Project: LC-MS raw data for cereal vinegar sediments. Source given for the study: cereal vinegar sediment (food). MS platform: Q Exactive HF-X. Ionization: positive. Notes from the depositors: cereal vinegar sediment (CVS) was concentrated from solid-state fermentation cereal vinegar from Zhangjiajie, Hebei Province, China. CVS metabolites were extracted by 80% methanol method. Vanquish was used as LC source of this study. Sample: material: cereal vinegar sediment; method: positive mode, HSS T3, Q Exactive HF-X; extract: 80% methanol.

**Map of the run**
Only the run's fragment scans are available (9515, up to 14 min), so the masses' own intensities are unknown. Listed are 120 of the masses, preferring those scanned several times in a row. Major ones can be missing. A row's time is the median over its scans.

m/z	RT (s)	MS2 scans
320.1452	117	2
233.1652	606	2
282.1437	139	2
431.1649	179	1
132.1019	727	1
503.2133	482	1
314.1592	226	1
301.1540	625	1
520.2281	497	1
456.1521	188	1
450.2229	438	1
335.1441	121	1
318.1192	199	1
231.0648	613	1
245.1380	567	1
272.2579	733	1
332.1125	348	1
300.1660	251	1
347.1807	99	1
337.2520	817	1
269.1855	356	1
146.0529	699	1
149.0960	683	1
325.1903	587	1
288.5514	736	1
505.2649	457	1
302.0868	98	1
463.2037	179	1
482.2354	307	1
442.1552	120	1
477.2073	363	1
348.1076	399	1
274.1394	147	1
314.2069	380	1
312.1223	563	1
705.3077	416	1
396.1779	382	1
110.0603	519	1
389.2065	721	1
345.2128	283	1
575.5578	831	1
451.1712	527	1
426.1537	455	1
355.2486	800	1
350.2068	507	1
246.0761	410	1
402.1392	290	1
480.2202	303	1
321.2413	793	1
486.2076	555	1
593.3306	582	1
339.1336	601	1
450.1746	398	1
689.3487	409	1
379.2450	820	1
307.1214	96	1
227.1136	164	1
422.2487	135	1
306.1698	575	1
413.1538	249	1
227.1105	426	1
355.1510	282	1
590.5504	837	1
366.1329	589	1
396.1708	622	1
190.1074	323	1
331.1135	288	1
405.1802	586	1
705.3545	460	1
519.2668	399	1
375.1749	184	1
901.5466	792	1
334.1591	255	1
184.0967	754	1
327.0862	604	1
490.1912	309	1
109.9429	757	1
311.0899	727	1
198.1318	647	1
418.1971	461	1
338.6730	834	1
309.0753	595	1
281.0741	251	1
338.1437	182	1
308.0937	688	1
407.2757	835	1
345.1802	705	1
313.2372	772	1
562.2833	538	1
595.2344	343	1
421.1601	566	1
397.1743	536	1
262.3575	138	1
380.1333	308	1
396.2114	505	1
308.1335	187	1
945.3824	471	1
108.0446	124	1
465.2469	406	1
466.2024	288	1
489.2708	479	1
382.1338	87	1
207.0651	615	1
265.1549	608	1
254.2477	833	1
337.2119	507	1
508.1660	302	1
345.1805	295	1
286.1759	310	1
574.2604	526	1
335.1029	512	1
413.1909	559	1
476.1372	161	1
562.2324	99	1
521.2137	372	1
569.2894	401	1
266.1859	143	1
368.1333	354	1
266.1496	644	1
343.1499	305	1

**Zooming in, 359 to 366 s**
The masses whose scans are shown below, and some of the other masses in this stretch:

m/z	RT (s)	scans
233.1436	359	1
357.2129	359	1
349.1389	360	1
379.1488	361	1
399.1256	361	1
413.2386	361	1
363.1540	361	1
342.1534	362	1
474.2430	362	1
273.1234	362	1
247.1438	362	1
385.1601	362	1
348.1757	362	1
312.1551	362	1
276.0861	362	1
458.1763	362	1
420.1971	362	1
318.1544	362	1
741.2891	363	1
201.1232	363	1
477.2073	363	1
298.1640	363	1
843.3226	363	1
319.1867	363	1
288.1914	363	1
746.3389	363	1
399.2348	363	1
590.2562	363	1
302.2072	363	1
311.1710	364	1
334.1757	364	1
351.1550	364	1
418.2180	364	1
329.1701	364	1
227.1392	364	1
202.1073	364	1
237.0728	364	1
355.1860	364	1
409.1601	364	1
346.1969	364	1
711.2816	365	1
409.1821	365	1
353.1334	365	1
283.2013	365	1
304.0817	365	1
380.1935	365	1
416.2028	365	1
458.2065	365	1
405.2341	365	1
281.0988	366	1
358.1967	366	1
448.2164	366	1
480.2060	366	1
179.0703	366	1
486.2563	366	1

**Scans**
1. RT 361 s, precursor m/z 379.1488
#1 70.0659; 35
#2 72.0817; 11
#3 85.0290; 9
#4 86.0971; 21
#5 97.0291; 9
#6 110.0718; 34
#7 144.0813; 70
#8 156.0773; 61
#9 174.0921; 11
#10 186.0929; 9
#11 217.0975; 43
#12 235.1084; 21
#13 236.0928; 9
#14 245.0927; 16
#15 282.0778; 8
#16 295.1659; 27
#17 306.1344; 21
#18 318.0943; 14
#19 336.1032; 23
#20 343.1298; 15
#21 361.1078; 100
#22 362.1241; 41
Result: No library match. No formula scored well. Neutral losses: NH3 to 362.1241, 2 H2O to 343.1298, C6H10O5 to 217.0975. Low-mass fragments fit 156.0773 C6H10N3O2+, 144.0813 C10H10N+, 110.0718 C5H8N3+, 97.0291 C5H5O2+, 86.0971 C5H12N+, 85.0290 C4H5O2+, 72.0817 C4H10N+, 70.0659 C4H8N+. Often a marker: 110.0718 (histidine immonium), 86.0971 (leucine or isoleucine immonium), 70.0659 (proline immonium); isomers are possible.

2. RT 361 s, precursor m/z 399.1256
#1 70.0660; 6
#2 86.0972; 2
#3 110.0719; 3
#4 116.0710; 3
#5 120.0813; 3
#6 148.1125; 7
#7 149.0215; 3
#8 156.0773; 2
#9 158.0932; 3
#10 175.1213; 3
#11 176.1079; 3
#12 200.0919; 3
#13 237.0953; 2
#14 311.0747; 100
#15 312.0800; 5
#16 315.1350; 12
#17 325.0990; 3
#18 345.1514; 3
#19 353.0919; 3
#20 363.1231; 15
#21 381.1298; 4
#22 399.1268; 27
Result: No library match. No formula scored well. Low-mass fragments fit 148.1125 C10H14N+, 70.0660 C4H8N+.

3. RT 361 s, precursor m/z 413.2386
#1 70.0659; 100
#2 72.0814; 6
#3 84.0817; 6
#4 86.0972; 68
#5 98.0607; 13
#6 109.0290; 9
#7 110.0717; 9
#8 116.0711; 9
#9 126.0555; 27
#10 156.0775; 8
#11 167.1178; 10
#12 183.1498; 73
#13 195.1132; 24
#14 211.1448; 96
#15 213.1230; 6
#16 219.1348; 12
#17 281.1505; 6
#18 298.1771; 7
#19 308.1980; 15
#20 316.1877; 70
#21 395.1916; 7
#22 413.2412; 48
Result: Ion C19H33N4O6+, likely [M+H]+ of C19H32N4O6; structure open.
Peak formulas, by exact mass: 413.2412 C19H33N4O6+ precursor; 316.1877 C14H26N3O5+; 308.1980 C16H26N3O3+; 298.1771 C14H24N3O4+; 281.1505 C14H21N2O4+; 219.1348 C9H19N2O4+; 211.1448 C11H19N2O2+; 195.1132 C10H15N2O2+; 183.1498 C10H19N2O+; 167.1178 C9H15N2O+; 156.0775 C6H10N3O2+; 126.0555 C6H8NO2+; 116.0711 C5H10NO2+; 110.0717 C5H8N3+; 109.0290 C6H5O2+; 98.0607 C5H8NO+; 86.0972 C5H12N+; 84.0817 C5H10N+; 72.0814 C4H10N+; 70.0659 C4H8N+

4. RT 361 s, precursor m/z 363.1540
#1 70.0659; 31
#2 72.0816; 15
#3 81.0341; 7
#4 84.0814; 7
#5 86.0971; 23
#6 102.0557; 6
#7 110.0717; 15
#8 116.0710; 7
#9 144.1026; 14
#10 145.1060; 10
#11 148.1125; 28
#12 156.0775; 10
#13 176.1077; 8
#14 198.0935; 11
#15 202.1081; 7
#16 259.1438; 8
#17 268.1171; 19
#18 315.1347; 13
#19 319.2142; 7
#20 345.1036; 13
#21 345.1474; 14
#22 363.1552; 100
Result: Ion formula probably C18H23N2O6+.
Peak formulas, by exact mass: 363.1552 C18H23N2O6+ precursor; 345.1474 C18H21N2O5+; 315.1347 C17H19N2O4+; 202.1081 C9H16NO4+; 176.1077 C11H14NO+; 148.1125 C10H14N+; 144.1026 C7H14NO2+; 116.0710 C5H10NO2+; 102.0557 C4H8NO2+; 86.0971 C5H12N+; 84.0814 C5H10N+; 81.0341 C5H5O+; 72.0816 C4H10N+; 70.0659 C4H8N+

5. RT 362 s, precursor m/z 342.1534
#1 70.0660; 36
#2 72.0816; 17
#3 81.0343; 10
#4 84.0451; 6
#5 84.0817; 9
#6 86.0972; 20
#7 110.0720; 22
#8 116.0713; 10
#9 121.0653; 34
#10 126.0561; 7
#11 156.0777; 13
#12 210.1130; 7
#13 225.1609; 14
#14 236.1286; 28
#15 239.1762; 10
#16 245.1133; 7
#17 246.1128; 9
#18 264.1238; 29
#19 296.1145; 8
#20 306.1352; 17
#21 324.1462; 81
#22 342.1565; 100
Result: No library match. Candidate ion formulas, none certain: C16H24NO7+, score 0.78. If right, neutral C16H23NO7, [M+H]+. If C16H24NO7+: fragments: 324.1462 C16H22NO6+, 306.1352 C16H20NO5+, 296.1145 C14H18NO6+, 264.1238 C14H18NO4+, 246.1128 C14H16NO3+, 236.1286 C13H18NO3+, 210.1130 C11H16NO3+, 126.0561 C6H8NO2+, 121.0653 C8H9O+, 116.0713 C5H10NO2+, 86.0972 C5H12N+, 84.0817 C5H10N+, 84.0451 C4H6NO+, 81.0343 C5H5O+, 72.0816 C4H10N+, 70.0660 C4H8N+.

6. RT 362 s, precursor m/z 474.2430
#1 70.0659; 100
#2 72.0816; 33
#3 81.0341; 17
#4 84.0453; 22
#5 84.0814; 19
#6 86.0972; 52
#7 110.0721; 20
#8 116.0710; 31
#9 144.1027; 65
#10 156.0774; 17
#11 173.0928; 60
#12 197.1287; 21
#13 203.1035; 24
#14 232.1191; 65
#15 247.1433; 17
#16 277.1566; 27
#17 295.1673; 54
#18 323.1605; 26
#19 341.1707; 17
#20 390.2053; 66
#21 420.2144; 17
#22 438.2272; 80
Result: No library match. No formula scored well. Neutral losses: 3 H2O to 420.2144. Low-mass fragments fit 173.0928 C7H13N2O3+, 156.0774 C6H10N3O2+, 144.1027 C7H14NO2+, 116.0710 C5H10NO2+, 110.0721 C5H8N3+, 86.0972 C5H12N+, 84.0814 C5H10N+, 84.0453 C4H6NO+, 81.0341 C5H5O+, 72.0816 C4H10N+, 70.0659 C4H8N+. Often a marker: 110.0721 (histidine immonium), 86.0972 (leucine or isoleucine immonium), 84.0814 (lysine or pipecolate immonium); isomers are possible.

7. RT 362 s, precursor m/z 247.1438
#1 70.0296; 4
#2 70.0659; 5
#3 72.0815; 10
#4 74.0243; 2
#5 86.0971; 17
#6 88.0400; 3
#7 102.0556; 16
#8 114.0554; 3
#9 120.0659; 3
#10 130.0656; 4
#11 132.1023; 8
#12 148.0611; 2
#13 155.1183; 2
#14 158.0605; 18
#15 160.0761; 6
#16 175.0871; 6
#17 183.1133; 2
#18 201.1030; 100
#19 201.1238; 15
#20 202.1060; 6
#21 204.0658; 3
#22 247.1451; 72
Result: Ion formula probably C14H19N2O2+.
Peak formulas, by exact mass: 247.1451 C14H19N2O2+ precursor; 201.1030 C12H13N2O+; 175.0871 C10H11N2O+; 160.0761 C10H10NO+; 158.0605 C10H8NO+; 132.1023 C6H14NO2+; 130.0656 C9H8N+; 102.0556 C4H8NO2+; 86.0971 C5H12N+; 72.0815 C4H10N+; 70.0659 C4H8N+

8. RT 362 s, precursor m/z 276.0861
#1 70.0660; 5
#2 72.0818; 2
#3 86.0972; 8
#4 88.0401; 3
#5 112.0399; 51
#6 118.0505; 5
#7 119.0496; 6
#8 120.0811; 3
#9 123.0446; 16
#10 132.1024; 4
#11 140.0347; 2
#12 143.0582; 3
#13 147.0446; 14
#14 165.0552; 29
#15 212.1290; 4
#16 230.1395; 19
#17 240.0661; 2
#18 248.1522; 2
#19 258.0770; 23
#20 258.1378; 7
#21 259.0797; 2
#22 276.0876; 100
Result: Ion formula C14H14NO5+; adduct and structure open.
Peak formulas, by exact mass: 276.0876 C14H14NO5+ precursor; 258.0770 C14H12NO4+; 165.0552 C9H9O3+; 147.0446 C9H7O2+; 123.0446 C7H7O2+; 120.0811 C8H10N+; 119.0496 C8H7O+; 118.0505 C4H8NO3+; 112.0399 C5H6NO2+; 88.0401 C3H6NO2+; 70.0660 C4H8N+

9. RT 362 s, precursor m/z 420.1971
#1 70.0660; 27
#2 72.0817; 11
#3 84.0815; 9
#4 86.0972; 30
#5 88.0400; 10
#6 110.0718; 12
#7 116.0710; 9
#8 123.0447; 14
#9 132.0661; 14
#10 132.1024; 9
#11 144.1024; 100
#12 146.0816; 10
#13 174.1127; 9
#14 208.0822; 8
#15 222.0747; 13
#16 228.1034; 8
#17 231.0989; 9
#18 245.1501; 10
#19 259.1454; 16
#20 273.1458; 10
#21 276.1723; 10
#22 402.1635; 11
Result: Ion formula probably C17H30N3O9+. This ion alone may not settle the call.
Peak formulas, by exact mass: 402.1635 C17H26N2O9+•; 276.1723 C15H22N3O2+; 273.1458 C12H21N2O5+; 259.1454 C15H19N2O2+; 245.1501 C11H21N2O4+; 231.0989 C9H15N2O5+; 228.1034 C14H14NO2+; 208.0822 C7H14NO6+; 174.1127 C8H16NO3+; 146.0816 C6H12NO3+; 144.1024 C7H14NO2+; 132.1024 C6H14NO2+; 132.0661 C5H10NO3+; 123.0447 C7H7O2+; 116.0710 C5H10NO2+; 110.0718 C5H8N3+; 88.0400 C3H6NO2+; 86.0972 C5H12N+; 84.0815 C5H10N+; 72.0817 C4H10N+; 70.0660 C4H8N+

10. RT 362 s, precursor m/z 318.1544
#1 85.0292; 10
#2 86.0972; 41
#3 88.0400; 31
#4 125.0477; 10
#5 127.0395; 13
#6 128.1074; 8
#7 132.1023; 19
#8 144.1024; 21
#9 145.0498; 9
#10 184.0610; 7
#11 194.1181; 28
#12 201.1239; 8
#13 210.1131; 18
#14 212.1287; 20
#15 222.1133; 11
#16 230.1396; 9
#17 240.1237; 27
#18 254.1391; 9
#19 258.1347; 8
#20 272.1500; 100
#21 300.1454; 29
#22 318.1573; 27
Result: Ion formula C14H24NO7+; adduct and structure open. Class: Carboxylic acids and derivatives.
Peak formulas, by exact mass: 318.1573 C14H24NO7+ precursor; 300.1454 C14H22NO6+; 272.1500 C13H22NO5+; 258.1347 C12H20NO5+; 254.1391 C13H20NO4+; 240.1237 C12H18NO4+; 230.1396 C11H20NO4+; 222.1133 C12H16NO3+; 212.1287 C11H18NO3+; 210.1131 C11H16NO3+; 194.1181 C11H16NO2+; 184.0610 C8H10NO4+; 145.0498 C6H9O4+; 144.1024 C7H14NO2+; 132.1023 C6H14NO2+; 128.1074 C7H14NO+; 127.0395 C6H7O3+; 88.0400 C3H6NO2+; 86.0972 C5H12N+; 85.0292 C4H5O2+

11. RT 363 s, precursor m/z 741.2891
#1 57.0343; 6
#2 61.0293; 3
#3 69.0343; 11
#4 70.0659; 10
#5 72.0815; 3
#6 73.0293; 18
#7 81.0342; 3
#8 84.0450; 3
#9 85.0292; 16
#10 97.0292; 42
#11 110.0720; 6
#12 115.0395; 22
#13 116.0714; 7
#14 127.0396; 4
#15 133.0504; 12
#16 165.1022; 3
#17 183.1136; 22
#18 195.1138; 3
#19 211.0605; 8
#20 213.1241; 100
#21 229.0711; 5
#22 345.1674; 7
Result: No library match. No formula scored well. Low-mass fragments fit 133.0504 C5H9O4+, 116.0714 C5H10NO2+, 115.0395 C5H7O3+, 110.0720 C5H8N3+, 97.0292 C5H5O2+, 85.0292 C4H5O2+, 73.0293 C3H5O2+, 70.0659 C4H8N+, 69.0343 C4H5O+, 57.0343 C3H5O+.

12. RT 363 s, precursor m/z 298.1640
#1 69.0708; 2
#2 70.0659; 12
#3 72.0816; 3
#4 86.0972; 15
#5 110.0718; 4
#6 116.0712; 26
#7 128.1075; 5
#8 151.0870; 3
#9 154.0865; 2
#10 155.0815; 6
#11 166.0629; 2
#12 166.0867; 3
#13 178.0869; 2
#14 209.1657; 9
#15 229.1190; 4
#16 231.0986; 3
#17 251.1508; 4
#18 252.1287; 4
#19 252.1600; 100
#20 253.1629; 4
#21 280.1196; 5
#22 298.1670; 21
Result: Ion C15H24NO5+, likely [M+H]+ of C15H23NO5; structure open.
Peak formulas, by exact mass: 298.1670 C15H24NO5+ precursor; 252.1600 C14H22NO3+; 128.1075 C7H14NO+; 116.0712 C5H10NO2+; 86.0972 C5H12N+; 70.0659 C4H8N+

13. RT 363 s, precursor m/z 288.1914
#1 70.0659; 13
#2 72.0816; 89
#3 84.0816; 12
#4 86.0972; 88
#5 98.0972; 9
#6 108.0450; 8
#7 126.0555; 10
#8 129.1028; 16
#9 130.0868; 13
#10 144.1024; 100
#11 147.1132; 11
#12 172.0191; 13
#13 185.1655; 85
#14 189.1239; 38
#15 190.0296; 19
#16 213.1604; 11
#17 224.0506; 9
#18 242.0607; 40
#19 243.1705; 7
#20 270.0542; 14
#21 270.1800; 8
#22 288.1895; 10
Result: Ion C13H26N3O4+, likely [M+H]+ of C13H25N3O4; structure open.
Peak formulas, by exact mass: 243.1705 C12H23N2O3+; 213.1604 C11H21N2O2+; 189.1239 C8H17N2O3+; 185.1655 C10H21N2O+; 147.1132 C6H15N2O2+; 144.1024 C7H14NO2+; 130.0868 C6H12NO2+; 129.1028 C6H13N2O+; 126.0555 C6H8NO2+; 108.0450 C6H6NO+; 98.0972 C6H12N+; 86.0972 C5H12N+; 84.0816 C5H10N+; 72.0816 C4H10N+; 70.0659 C4H8N+

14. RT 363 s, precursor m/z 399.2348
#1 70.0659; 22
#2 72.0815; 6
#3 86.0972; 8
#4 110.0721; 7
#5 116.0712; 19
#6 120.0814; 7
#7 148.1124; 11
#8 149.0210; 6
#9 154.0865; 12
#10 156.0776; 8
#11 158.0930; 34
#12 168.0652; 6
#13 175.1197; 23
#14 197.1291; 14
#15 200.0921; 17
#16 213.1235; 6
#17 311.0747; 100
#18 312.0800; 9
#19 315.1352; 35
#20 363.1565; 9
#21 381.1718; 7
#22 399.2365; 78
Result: Ion formula probably C17H31N6O5+.
Peak formulas, by exact mass: 399.2365 C17H31N6O5+ precursor; 213.1235 C10H17N2O3+; 200.0921 C9H14NO4+; 197.1291 C10H17N2O2+; 175.1197 C6H15N4O2+; 158.0930 C6H12N3O2+; 156.0776 C6H10N3O2+; 154.0865 C8H12NO2+; 148.1124 C10H14N+; 120.0814 C8H10N+; 116.0712 C5H10NO2+; 110.0721 C5H8N3+; 86.0972 C5H12N+; 72.0815 C4H10N+; 70.0659 C4H8N+

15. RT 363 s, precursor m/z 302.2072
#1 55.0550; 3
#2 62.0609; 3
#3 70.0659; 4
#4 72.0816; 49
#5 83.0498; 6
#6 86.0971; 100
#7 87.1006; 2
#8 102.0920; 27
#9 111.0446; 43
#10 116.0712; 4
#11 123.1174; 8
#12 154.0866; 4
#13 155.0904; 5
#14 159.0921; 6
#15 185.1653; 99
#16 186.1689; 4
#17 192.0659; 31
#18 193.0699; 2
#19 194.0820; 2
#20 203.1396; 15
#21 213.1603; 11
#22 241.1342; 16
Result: Ion C14H28N3O4+, likely [M+H]+ of C14H27N3O4; structure open.
Peak formulas, by exact mass: 213.1603 C11H21N2O2+; 203.1396 C9H19N2O3+; 185.1653 C10H21N2O+; 159.0921 C10H11N2+; 154.0866 C8H12NO2+; 123.1174 C9H15+; 111.0446 C6H7O2+; 102.0920 C5H12NO+; 86.0971 C5H12N+; 83.0498 C5H7O+; 72.0816 C4H10N+
Ranked candidates for C14H27N3O4 [M+H]+: Ile-Val-Ala, CCC(C)C(N)C(=O)NC(C(=O)NC(C)C(=O)O)C(C)C: 23%; Val-Ile-Ala, CCC(C)C(NC(=O)C(N)C(C)C)C(=O)NC(C)C(=O)O: 4%; Leu-Val-Ala, CC(C)CC(N)C(=O)NC(C(=O)NC(C)C(=O)O)C(C)C: 3%; none of these: 70%

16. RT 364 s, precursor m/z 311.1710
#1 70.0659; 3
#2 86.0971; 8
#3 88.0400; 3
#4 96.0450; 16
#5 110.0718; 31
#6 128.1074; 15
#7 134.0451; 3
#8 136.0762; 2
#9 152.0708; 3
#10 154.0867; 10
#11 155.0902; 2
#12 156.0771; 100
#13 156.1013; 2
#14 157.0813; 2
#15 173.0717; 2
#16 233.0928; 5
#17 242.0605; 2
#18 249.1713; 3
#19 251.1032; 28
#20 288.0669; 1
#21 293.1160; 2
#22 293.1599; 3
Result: Ion C14H23N4O4+, likely [M+H]+ of C14H22N4O4; structure open.
Peak formulas, by exact mass: 251.1032 C12H15N2O4+; 233.0928 C12H13N2O3+; 156.0771 C6H10N3O2+; 154.0867 C8H12NO2+; 128.1074 C7H14NO+; 110.0718 C5H8N3+; 96.0450 C5H6NO+; 86.0971 C5H12N+

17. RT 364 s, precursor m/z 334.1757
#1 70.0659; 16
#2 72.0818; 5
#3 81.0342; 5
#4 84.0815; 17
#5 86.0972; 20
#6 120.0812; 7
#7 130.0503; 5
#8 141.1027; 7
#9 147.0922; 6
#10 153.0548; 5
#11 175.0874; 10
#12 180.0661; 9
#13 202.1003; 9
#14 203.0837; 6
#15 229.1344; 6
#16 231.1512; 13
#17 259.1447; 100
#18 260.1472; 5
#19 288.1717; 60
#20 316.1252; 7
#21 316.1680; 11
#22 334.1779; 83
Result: Ion C17H24N3O4+, likely [M+H]+ of C17H23N3O4; structure open.
Peak formulas, by exact mass: 334.1779 C17H24N3O4+ precursor; 316.1680 C17H22N3O3+; 288.1717 C16H22N3O2+; 259.1447 C15H19N2O2+; 231.1512 C14H19N2O+; 229.1344 C14H17N2O+; 180.0661 C9H10NO3+; 175.0874 C10H11N2O+; 153.0548 C8H9O3+; 147.0922 C9H11N2+; 141.1027 C7H13N2O+; 130.0503 C5H8NO3+; 120.0812 C8H10N+; 86.0972 C5H12N+; 84.0815 C5H10N+; 81.0342 C5H5O+; 72.0818 C4H10N+; 70.0659 C4H8N+

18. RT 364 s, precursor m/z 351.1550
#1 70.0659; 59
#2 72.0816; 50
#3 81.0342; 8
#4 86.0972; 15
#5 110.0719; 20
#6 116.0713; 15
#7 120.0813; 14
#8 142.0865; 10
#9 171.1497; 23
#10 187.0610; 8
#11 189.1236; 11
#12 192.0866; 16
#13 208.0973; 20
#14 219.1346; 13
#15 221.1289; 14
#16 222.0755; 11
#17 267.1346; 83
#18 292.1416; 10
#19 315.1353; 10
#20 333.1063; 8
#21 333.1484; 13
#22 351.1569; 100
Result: Ion C17H23N2O6+, likely [M+H]+ of C17H22N2O6; structure open.
Peak formulas, by exact mass: 351.1569 C17H23N2O6+ precursor; 315.1353 C17H19N2O4+; 267.1346 C13H19N2O4+; 221.1289 C12H17N2O2+; 219.1346 C9H19N2O4+; 208.0973 C11H14NO3+; 192.0866 C7H14NO5+; 189.1236 C8H17N2O3+; 187.0610 C8H11O5+; 171.1497 C9H19N2O+; 142.0865 C7H12NO2+; 120.0813 C8H10N+; 116.0713 C5H10NO2+; 86.0972 C5H12N+; 81.0342 C5H5O+; 72.0816 C4H10N+; 70.0659 C4H8N+

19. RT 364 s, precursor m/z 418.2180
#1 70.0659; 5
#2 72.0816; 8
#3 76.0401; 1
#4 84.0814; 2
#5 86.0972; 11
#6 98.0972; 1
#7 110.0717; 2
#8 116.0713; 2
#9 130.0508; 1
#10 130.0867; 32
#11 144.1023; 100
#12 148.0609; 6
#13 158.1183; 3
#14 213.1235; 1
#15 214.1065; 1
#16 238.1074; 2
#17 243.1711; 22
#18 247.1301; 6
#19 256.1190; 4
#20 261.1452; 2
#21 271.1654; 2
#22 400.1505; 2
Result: Ion C18H32N3O8+, likely [M+H]+ of C18H31N3O8; structure open.
Peak formulas, by exact mass: 247.1301 C10H19N2O5+; 243.1711 C12H23N2O3+; 148.0609 C5H10NO4+; 144.1023 C7H14NO2+; 130.0867 C6H12NO2+; 86.0972 C5H12N+; 72.0816 C4H10N+; 70.0659 C4H8N+

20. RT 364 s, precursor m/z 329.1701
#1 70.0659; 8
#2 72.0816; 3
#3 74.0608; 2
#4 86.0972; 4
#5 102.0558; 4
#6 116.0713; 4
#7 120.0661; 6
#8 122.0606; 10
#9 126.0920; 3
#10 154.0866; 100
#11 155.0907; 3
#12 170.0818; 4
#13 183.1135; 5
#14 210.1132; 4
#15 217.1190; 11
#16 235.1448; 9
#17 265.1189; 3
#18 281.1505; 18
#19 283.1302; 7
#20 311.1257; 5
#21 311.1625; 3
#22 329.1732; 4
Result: Ion C15H25N2O6+, likely [M+H]+ of C15H24N2O6; structure open. Class: Carboxylic acids and derivatives.
Peak formulas, by exact mass: 329.1732 C15H25N2O6+ precursor; 283.1302 C13H19N2O5+; 281.1505 C14H21N2O4+; 235.1448 C13H19N2O2+; 217.1190 C9H17N2O4+; 183.1135 C9H15N2O2+; 154.0866 C8H12NO2+; 122.0606 C7H8NO+; 120.0661 C4H10NO3+; 86.0972 C5H12N+; 70.0659 C4H8N+

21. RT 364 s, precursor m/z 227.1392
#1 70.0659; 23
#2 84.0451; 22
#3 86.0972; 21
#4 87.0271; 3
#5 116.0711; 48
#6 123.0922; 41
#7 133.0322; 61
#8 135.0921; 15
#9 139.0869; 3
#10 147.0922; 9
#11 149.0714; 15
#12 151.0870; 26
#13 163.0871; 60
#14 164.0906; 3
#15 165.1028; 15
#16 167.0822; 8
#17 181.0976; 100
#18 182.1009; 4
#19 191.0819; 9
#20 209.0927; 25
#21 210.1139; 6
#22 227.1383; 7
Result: Ion C11H19N2O3+, likely [M+H]+ of C11H18N2O3; structure open.
Peak formulas, by exact mass: 227.1383 C11H19N2O3+ precursor; 210.1139 C11H16NO3+; 181.0976 C9H13N2O2+; 167.0822 C8H11N2O2+; 165.1028 C9H13N2O+; 163.0871 C9H11N2O+; 151.0870 C8H11N2O+; 149.0714 C8H9N2O+; 147.0922 C9H11N2+; 135.0921 C8H11N2+; 123.0922 C7H11N2+; 116.0711 C5H10NO2+; 86.0972 C5H12N+; 84.0451 C4H6NO+; 70.0659 C4H8N+

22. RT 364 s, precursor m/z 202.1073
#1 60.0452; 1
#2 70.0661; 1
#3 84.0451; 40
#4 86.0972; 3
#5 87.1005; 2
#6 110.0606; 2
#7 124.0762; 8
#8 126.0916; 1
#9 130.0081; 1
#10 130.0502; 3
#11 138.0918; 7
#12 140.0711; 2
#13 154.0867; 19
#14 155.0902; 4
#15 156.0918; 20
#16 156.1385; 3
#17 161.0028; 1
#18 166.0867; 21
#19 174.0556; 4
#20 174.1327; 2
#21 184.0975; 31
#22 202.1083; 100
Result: Ion formula C9H16NO4+; adduct and structure open.
Peak formulas, by exact mass: 202.1083 C9H16NO4+ precursor; 184.0975 C9H14NO3+; 166.0867 C9H12NO2+; 154.0867 C8H12NO2+; 140.0711 C7H10NO2+; 138.0918 C8H12NO+; 130.0502 C5H8NO3+; 124.0762 C7H10NO+; 110.0606 C6H8NO+; 86.0972 C5H12N+; 84.0451 C4H6NO+

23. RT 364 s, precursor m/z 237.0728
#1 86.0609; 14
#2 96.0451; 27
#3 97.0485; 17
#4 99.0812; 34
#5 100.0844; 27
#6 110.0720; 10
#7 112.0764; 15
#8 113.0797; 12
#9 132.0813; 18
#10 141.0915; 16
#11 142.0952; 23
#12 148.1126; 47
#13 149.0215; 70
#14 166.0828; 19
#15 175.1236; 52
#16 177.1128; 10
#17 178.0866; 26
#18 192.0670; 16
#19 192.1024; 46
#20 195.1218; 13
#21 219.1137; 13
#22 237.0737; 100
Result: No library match. No formula scored well. Low-mass fragments fit 141.0915 C8H13O2+, 110.0720 C5H8N3+, 99.0812 C6H11O+.

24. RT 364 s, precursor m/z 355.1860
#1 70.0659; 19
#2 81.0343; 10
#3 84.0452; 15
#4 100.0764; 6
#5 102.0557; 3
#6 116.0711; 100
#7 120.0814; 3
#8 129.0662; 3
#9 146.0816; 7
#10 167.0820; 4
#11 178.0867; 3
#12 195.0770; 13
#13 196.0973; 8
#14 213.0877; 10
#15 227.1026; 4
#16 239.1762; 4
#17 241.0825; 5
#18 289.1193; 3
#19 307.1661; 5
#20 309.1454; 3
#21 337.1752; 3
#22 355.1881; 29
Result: Ion formula C17H27N2O6+; adduct and structure open. Class: Carboxylic acids and derivatives.
Peak formulas, by exact mass: 355.1881 C17H27N2O6+ precursor; 307.1661 C16H23N2O4+; 241.0825 C10H13N2O5+; 239.1762 C13H23N2O2+; 213.0877 C9H13N2O4+; 196.0973 C10H14NO3+; 195.0770 C9H11N2O3+; 146.0816 C6H12NO3+; 116.0711 C5H10NO2+; 100.0764 C5H10NO+; 84.0452 C4H6NO+; 81.0343 C5H5O+; 70.0659 C4H8N+

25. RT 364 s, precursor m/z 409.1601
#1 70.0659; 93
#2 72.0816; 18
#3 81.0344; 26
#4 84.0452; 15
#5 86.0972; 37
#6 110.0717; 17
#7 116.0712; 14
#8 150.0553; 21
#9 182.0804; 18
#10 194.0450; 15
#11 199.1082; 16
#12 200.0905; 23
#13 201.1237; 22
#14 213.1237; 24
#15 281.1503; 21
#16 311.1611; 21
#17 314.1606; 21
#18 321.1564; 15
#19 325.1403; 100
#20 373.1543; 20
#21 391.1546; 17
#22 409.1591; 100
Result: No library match. Candidate ion formulas, none certain: C19H25N2O8+, score 0.49. Low-mass fragments fit 116.0712 C5H10NO2+, 110.0717 C5H8N3+, 86.0972 C5H12N+, 84.0452 C4H6NO+, 81.0344 C5H5O+, 72.0816 C4H10N+, 70.0659 C4H8N+. Often a marker: 110.0717 (histidine immonium), 86.0972 (leucine or isoleucine immonium), 70.0659 (proline immonium); isomers are possible.

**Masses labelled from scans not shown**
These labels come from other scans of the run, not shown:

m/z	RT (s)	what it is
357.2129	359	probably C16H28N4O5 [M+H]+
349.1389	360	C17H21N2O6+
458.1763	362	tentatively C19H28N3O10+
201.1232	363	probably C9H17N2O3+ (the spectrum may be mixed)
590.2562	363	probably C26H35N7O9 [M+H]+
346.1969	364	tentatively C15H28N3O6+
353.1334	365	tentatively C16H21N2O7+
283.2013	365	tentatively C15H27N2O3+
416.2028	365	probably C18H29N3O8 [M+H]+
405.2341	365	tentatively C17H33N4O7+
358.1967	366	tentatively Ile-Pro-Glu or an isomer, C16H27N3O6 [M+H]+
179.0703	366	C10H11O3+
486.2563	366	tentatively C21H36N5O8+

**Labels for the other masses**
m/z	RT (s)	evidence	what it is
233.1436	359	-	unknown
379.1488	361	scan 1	unknown
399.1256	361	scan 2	unknown
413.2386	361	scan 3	probably C19H32N4O6 [M+H]+
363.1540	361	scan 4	tentatively C18H23N2O6+
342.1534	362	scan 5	unknown
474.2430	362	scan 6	unknown
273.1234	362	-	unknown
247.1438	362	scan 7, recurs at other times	tentatively C14H19N2O2+ (perhaps background, or a peak's tail)
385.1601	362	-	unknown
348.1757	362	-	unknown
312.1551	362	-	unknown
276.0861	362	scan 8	C14H14NO5+
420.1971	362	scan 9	tentatively C17H30N3O9+
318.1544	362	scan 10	C14H24NO7+
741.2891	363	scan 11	unknown
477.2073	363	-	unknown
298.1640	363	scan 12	probably C15H23NO5 [M+H]+
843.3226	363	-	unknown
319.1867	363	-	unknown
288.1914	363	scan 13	probably C13H25N3O4 [M+H]+
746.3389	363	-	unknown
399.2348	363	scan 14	tentatively C17H31N6O5+
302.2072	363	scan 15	probably C14H27N3O4 [M+H]+
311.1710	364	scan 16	probably C14H22N4O4 [M+H]+
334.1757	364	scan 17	probably C17H23N3O4 [M+H]+
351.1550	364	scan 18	probably C17H22N2O6 [M+H]+
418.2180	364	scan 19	probably C18H31N3O8 [M+H]+
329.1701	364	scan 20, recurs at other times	probably C15H24N2O6 [M+H]+ (perhaps background, or a peak's tail)
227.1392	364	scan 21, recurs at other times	probably C11H18N2O3 [M+H]+ (perhaps background, or a peak's tail)
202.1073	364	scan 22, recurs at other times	C9H16NO4+ (perhaps background, or a peak's tail)
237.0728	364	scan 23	unknown
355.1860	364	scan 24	C17H27N2O6+
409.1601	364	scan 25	unknown
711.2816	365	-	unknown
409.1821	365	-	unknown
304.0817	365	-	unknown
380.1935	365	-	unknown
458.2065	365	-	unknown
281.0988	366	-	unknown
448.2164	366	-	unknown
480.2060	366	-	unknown